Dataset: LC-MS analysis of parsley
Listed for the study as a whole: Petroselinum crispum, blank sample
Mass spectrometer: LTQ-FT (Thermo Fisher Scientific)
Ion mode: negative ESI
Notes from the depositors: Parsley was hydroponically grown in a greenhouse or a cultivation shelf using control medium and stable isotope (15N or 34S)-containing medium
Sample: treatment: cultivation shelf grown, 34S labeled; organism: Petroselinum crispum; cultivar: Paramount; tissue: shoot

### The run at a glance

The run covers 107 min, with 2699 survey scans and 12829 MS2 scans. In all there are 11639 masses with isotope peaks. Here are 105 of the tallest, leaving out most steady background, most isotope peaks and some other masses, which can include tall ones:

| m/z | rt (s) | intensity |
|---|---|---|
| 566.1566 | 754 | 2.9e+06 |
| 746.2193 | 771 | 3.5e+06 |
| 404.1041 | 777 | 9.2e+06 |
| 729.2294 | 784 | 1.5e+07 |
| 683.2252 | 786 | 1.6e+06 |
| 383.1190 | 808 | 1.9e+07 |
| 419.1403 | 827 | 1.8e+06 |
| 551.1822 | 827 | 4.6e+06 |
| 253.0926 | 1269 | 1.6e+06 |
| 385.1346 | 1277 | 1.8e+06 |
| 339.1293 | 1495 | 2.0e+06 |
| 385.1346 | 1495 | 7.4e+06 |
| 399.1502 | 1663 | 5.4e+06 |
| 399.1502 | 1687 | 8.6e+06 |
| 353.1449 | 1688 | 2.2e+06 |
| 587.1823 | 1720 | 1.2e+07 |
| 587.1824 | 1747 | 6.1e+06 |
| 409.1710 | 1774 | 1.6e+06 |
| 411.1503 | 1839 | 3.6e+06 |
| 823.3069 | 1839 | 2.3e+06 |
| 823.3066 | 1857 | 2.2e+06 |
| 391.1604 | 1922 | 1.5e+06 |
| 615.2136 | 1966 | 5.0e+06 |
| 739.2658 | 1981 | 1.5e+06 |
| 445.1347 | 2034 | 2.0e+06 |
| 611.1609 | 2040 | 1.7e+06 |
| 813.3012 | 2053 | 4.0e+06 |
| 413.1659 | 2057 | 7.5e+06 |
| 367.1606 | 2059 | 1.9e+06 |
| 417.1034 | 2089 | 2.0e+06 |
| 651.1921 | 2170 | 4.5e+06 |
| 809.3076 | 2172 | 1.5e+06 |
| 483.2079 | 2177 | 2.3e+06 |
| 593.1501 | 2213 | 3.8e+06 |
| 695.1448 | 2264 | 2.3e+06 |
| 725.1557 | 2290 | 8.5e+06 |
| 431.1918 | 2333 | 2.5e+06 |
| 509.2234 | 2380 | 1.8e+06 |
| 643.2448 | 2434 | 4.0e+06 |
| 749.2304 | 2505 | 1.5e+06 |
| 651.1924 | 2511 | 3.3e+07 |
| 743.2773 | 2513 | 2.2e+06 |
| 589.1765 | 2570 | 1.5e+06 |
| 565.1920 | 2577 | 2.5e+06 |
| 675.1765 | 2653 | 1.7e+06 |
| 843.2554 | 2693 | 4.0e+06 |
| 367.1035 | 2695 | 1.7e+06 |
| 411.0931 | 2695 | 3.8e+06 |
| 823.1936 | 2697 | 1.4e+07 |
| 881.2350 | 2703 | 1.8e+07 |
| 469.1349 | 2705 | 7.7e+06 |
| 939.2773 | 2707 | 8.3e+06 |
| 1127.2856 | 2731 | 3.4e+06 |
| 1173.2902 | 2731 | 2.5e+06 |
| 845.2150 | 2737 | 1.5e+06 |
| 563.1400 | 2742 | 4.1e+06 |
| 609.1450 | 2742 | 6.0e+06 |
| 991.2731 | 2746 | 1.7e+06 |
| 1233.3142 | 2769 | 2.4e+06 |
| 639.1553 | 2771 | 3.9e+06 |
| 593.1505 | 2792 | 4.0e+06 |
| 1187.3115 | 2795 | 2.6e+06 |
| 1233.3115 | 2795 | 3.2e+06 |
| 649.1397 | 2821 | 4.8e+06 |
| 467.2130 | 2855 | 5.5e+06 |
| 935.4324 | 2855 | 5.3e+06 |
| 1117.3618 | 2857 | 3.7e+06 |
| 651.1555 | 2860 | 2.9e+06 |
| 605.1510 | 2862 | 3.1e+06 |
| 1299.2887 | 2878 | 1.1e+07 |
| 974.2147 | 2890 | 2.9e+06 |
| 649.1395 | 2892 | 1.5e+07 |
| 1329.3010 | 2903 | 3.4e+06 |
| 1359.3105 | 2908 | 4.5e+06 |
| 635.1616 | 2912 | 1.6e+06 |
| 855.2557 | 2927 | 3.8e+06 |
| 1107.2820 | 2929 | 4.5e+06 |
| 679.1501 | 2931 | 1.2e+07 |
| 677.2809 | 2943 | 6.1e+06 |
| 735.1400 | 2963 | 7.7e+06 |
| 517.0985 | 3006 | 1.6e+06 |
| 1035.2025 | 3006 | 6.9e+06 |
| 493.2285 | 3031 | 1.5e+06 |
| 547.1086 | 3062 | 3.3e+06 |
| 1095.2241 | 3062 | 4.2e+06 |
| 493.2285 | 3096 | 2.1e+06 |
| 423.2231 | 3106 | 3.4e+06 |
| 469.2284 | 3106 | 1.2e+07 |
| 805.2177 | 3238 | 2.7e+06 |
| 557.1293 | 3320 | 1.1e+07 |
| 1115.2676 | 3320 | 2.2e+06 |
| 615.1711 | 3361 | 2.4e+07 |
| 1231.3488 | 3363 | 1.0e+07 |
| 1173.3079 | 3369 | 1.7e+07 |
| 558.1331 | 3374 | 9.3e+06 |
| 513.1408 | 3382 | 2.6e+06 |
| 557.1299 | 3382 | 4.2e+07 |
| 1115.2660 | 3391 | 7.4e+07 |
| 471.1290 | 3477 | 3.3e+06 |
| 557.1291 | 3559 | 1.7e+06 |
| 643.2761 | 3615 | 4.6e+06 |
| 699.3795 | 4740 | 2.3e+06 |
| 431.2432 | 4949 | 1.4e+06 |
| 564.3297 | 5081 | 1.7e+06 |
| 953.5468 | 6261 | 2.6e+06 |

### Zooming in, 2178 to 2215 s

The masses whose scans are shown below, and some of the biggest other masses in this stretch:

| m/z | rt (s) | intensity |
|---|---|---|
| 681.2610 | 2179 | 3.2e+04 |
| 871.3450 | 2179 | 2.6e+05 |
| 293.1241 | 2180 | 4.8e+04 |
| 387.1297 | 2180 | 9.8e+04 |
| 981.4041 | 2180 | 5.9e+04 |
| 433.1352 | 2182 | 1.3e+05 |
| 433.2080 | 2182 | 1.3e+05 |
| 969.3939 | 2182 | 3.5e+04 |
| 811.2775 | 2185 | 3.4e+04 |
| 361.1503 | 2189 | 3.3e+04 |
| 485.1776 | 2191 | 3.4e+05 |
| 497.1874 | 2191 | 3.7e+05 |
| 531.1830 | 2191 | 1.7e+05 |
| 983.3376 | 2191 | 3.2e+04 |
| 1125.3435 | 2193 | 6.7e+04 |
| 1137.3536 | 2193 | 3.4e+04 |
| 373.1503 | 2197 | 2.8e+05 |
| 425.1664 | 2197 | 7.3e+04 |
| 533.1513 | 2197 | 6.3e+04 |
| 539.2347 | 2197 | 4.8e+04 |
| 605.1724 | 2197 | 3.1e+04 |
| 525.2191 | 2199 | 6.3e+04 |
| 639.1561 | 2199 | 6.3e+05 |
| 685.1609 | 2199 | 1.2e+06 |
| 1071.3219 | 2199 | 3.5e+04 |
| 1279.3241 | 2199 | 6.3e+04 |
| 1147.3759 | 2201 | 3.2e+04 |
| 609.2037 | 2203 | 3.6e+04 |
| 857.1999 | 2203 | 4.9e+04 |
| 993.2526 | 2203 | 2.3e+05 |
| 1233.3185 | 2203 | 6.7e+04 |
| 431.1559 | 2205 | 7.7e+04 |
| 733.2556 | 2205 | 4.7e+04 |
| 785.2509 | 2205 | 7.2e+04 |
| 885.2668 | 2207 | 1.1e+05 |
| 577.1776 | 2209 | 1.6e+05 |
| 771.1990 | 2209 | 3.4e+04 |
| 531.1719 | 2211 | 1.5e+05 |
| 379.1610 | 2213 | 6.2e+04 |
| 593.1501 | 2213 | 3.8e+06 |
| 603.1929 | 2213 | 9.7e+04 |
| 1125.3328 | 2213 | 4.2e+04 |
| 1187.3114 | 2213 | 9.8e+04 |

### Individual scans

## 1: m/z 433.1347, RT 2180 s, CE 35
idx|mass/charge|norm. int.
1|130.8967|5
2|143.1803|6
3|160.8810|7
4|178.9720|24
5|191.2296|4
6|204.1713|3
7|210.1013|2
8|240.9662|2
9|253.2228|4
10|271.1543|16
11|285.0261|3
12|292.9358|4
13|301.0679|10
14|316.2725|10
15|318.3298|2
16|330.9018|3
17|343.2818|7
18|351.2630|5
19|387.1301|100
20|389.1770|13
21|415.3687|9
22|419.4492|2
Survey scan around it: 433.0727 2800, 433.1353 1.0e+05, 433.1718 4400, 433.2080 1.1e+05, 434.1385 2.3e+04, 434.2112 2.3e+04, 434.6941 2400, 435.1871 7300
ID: Tentative composition C18H25O12-. Estimated probability 0.85. The spectrum may be mixed.
Assigned peaks: 387.1301 = C17H23O10- (loss of CH2O2); 271.1543 = C14H23O5- (loss of C4H2O7)

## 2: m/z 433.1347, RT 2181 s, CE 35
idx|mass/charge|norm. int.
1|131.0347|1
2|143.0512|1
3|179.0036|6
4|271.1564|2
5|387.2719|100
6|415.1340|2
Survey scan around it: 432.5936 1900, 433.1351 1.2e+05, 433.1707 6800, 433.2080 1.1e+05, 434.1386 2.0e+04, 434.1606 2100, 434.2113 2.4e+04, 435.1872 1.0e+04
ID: Tentative composition C18H25O12-. Some main peaks are unassigned, so the spectrum may be mixed. The spectrum may be mixed.

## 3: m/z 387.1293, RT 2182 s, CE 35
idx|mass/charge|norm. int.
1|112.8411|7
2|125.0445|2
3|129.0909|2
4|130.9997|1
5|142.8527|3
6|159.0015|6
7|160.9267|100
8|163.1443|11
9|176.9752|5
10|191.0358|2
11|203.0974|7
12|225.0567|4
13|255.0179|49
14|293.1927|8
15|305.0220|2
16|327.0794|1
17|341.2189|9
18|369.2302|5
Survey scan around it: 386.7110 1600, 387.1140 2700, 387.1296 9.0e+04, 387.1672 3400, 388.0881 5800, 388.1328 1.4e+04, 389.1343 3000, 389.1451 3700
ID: Tentative composition C17H23O10-. Another ion of the same compound would help confirm this. Some main peaks are unassigned, so the spectrum may be mixed.

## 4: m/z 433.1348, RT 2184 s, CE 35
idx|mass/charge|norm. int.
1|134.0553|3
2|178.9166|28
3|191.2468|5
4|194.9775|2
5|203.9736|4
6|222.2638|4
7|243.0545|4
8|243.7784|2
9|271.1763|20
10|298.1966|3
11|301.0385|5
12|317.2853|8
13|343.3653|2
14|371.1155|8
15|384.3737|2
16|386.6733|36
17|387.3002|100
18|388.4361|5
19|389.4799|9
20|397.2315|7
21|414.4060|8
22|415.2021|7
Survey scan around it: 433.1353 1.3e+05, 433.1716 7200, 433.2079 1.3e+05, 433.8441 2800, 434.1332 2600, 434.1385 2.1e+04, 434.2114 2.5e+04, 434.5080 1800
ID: Tentative composition C18H25O12-. Some main peaks are unassigned, so the spectrum may be mixed. The spectrum may be mixed.

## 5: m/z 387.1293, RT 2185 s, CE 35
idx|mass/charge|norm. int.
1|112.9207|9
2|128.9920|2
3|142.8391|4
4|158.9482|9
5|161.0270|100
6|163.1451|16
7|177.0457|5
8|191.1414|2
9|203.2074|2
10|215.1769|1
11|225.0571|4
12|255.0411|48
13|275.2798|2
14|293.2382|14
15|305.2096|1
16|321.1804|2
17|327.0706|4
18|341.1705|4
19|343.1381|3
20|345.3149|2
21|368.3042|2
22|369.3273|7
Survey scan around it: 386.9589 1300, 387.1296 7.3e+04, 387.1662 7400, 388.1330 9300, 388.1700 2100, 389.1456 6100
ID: Tentative composition C17H23O10-. Another ion of the same compound would help confirm this. Some main peaks are unassigned, so the spectrum may be mixed.

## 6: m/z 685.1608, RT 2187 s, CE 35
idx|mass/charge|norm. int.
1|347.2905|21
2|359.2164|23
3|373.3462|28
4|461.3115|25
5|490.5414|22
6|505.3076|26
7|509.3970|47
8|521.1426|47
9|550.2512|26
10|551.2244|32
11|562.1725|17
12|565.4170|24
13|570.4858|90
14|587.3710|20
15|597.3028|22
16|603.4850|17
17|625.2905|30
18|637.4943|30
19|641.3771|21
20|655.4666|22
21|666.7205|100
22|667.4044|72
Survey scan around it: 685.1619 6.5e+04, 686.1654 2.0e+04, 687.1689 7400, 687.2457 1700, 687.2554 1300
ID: Tentative composition C29H33O19-. Some main peaks are unassigned, so the spectrum may be mixed.

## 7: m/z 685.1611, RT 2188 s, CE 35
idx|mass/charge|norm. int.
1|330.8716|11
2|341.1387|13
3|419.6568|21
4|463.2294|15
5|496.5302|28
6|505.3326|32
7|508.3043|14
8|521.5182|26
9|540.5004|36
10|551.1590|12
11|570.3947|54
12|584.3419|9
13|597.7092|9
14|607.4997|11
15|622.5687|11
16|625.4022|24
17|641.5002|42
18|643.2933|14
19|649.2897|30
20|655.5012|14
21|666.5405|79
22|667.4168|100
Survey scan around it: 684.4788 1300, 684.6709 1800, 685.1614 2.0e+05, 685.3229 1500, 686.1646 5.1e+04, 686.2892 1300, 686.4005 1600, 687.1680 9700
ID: Tentative composition C29H33O19-. Some main peaks are unassigned, so the spectrum may be mixed.

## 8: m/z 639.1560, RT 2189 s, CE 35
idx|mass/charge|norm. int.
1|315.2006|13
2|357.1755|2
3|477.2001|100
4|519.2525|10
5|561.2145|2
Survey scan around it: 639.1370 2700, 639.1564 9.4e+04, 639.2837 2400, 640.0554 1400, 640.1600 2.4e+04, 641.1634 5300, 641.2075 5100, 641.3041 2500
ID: Tentative composition C28H31O17-. Another ion of the same compound would help confirm this. Some main peaks are unassigned, so the spectrum may be mixed.

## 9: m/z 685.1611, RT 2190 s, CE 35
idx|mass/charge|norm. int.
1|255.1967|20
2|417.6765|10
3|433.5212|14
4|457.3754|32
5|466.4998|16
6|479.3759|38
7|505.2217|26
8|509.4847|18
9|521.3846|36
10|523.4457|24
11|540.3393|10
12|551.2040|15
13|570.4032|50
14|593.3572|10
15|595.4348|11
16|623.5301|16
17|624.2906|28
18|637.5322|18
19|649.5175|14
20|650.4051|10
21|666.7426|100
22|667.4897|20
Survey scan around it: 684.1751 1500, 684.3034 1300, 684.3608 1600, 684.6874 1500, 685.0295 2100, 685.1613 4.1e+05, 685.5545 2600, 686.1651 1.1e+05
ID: Elutes with scan 8, and the two masses fit one molecule, C28H32O17, as [M-H]- there and [M+HCOO]- here. The ion is then C29H33O19-.

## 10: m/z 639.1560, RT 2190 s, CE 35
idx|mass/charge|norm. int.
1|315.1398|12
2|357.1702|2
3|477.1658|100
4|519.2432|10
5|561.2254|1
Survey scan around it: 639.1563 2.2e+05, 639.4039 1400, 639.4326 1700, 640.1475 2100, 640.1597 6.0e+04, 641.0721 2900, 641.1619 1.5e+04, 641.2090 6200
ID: Tentative composition C28H31O17-. Another ion of the same compound would help confirm this.

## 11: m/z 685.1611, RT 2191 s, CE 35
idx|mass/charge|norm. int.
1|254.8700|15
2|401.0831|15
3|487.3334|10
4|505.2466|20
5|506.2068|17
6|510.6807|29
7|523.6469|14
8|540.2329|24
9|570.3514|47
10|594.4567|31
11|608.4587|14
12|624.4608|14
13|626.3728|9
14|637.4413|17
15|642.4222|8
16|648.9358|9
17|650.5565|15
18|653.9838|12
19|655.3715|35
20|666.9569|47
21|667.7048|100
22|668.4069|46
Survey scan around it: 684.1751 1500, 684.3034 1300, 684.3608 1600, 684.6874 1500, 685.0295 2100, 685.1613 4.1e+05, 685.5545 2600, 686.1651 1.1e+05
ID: Appears at about the same time as scan 8, and together they fit one molecule, C28H32O17, as [M-H]- there and [M+HCOO]- here. That would make the ion C29H33O19-.

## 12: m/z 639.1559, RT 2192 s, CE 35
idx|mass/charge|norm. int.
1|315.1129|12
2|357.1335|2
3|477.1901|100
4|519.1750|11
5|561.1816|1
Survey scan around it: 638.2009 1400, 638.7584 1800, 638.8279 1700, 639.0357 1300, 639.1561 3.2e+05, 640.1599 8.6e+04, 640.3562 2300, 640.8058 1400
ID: Tentative composition C28H31O17-. Another ion of the same compound would help confirm this. Some main peaks are unassigned, so the spectrum may be mixed.

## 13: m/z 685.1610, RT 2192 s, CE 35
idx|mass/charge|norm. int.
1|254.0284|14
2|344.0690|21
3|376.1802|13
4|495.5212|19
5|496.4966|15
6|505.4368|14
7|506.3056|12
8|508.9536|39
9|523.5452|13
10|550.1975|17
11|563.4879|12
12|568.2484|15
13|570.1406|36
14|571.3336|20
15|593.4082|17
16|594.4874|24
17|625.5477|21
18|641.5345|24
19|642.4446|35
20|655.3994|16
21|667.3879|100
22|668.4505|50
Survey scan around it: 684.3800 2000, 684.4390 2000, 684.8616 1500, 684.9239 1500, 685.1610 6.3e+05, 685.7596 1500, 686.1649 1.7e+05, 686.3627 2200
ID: Comes out with scan 8, and the two masses fit one molecule, C28H32O17, as [M-H]- there and [M+HCOO]- here. So this ion is probably C29H33O19-.

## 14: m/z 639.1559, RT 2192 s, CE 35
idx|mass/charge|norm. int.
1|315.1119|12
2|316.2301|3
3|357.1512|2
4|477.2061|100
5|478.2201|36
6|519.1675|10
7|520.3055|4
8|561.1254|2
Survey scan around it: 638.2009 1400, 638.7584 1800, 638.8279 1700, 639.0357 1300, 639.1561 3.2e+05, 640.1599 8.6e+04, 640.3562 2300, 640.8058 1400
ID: Tentative composition C28H31O17-. Another ion of the same compound would help confirm this. Some main peaks are unassigned, so the spectrum may be mixed.

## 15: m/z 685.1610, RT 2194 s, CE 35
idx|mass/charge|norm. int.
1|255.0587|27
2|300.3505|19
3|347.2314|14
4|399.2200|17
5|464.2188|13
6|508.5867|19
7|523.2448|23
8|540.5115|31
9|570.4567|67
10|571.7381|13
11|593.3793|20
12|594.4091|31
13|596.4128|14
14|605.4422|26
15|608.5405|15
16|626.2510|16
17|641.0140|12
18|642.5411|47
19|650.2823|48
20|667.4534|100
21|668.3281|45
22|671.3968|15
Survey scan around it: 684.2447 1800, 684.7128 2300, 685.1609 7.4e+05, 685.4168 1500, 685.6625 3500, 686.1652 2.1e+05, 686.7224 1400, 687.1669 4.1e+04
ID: Appears at about the same time as scan 8, and together they fit one molecule, C28H32O17, as [M-H]- there and [M+HCOO]- here. The ion is then C29H33O19-.

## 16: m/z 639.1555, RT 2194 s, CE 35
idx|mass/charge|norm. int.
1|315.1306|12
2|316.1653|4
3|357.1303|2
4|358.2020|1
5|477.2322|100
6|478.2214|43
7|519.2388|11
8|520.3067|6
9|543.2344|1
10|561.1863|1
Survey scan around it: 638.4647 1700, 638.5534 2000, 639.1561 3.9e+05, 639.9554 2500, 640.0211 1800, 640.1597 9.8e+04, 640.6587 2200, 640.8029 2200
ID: Tentative composition C28H31O17-. Another ion of the same compound would help confirm this. Some main peaks are unassigned, so the spectrum may be mixed.

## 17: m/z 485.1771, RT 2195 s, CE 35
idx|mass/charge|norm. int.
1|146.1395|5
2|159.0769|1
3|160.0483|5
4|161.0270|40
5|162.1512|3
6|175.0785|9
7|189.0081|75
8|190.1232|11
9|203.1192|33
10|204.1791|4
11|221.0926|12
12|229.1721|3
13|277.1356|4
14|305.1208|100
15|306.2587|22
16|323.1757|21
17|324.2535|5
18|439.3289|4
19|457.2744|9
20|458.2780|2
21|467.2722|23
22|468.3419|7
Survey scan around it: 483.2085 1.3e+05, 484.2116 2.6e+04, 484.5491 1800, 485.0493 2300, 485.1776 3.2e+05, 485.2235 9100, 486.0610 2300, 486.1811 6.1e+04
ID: No confident formula. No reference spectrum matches.

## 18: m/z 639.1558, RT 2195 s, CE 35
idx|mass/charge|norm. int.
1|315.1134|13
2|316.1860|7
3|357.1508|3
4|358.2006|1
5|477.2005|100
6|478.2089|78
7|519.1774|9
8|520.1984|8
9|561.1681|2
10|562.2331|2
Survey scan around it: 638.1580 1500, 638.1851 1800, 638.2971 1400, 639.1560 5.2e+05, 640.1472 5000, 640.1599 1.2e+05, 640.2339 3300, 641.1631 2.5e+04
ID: Tentative composition C28H31O17-. Another ion of the same compound would help confirm this. Some main peaks are unassigned, so the spectrum may be mixed.

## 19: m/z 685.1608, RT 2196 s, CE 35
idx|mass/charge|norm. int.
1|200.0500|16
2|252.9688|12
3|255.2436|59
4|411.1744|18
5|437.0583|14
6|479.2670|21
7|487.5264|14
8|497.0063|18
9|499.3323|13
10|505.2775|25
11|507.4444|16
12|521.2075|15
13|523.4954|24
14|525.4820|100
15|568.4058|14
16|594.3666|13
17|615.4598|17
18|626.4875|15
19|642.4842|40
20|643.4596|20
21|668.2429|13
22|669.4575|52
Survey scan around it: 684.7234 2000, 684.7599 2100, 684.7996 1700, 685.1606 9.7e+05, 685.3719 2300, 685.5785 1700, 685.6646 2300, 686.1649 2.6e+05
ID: Comes out with scan 8, and the two masses fit one molecule, C28H32O17, as [M-H]- there and [M+HCOO]- here. That would make the ion C29H33O19-.

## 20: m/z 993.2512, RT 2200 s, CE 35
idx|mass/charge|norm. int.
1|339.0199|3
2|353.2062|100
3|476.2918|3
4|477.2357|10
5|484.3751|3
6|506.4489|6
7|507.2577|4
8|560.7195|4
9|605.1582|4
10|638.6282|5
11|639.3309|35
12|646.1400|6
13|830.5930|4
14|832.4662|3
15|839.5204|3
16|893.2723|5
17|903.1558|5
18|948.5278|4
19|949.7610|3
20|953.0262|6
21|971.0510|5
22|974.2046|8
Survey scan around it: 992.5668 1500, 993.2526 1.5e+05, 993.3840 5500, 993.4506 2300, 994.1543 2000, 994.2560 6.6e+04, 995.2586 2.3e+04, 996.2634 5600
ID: Tentative composition C44H49O26-. Some main peaks are unassigned, so the spectrum may be mixed.

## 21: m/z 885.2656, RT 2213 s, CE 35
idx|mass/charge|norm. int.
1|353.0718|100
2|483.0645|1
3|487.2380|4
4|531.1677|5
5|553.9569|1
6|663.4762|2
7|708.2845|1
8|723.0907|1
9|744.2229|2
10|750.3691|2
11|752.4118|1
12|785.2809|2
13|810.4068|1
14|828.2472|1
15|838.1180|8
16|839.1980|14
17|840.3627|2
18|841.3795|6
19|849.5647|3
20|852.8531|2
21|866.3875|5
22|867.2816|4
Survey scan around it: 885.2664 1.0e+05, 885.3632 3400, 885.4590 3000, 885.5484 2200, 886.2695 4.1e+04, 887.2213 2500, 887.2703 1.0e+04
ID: Tentative composition C39H49O23-. Estimated probability 0.56.
Assigned peaks: 353.0718 = C12H17O12-

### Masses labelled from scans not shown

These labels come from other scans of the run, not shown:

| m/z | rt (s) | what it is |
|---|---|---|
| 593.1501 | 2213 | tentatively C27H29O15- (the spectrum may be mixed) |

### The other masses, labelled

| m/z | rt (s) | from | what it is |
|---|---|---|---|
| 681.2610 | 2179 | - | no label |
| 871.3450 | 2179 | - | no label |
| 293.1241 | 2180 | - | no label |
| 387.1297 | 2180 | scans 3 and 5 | tentatively C17H23O10- (the spectrum may be mixed) |
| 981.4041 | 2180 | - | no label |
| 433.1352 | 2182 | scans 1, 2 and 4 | tentatively C18H25O12- (the spectrum may be mixed) |
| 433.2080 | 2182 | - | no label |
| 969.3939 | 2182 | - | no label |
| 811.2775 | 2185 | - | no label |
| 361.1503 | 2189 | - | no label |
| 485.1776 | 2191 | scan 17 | no label |
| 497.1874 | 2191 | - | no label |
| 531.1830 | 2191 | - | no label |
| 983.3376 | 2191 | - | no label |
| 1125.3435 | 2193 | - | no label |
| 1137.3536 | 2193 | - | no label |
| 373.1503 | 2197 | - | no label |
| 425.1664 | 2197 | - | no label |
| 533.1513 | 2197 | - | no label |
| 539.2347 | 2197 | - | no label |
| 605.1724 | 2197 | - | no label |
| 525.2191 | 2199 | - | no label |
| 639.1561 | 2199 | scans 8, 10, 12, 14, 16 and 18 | tentatively C28H31O17- (the spectrum may be mixed), which with 685.1609 and 1279.3241 fits [M-H]- of C28H32O17 |
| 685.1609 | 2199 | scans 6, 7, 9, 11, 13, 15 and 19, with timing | probably [M+HCOO]- of the molecule that gives 639.1561 (tentatively C28H32O17) |
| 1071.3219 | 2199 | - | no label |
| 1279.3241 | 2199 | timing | probably [2M-H]- of the molecule that gives 639.1561 (tentatively C28H32O17) |
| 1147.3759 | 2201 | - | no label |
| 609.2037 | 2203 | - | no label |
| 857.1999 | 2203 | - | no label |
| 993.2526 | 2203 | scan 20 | tentatively C44H49O26- (the spectrum may be mixed) |
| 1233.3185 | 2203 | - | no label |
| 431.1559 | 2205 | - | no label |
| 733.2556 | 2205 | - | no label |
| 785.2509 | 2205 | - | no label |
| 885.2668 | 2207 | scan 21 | tentatively C39H49O23- |
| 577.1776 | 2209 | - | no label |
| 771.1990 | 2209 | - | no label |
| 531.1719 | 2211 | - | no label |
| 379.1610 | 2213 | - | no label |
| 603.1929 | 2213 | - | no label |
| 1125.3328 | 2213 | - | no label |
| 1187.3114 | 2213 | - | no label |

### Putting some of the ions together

- At 2199 s, 3 masses probably come from one molecule, C28H32O17: 639.1561 [M-H]-, 685.1609 [M+HCOO]- and 1279.3241 [2M-H]-.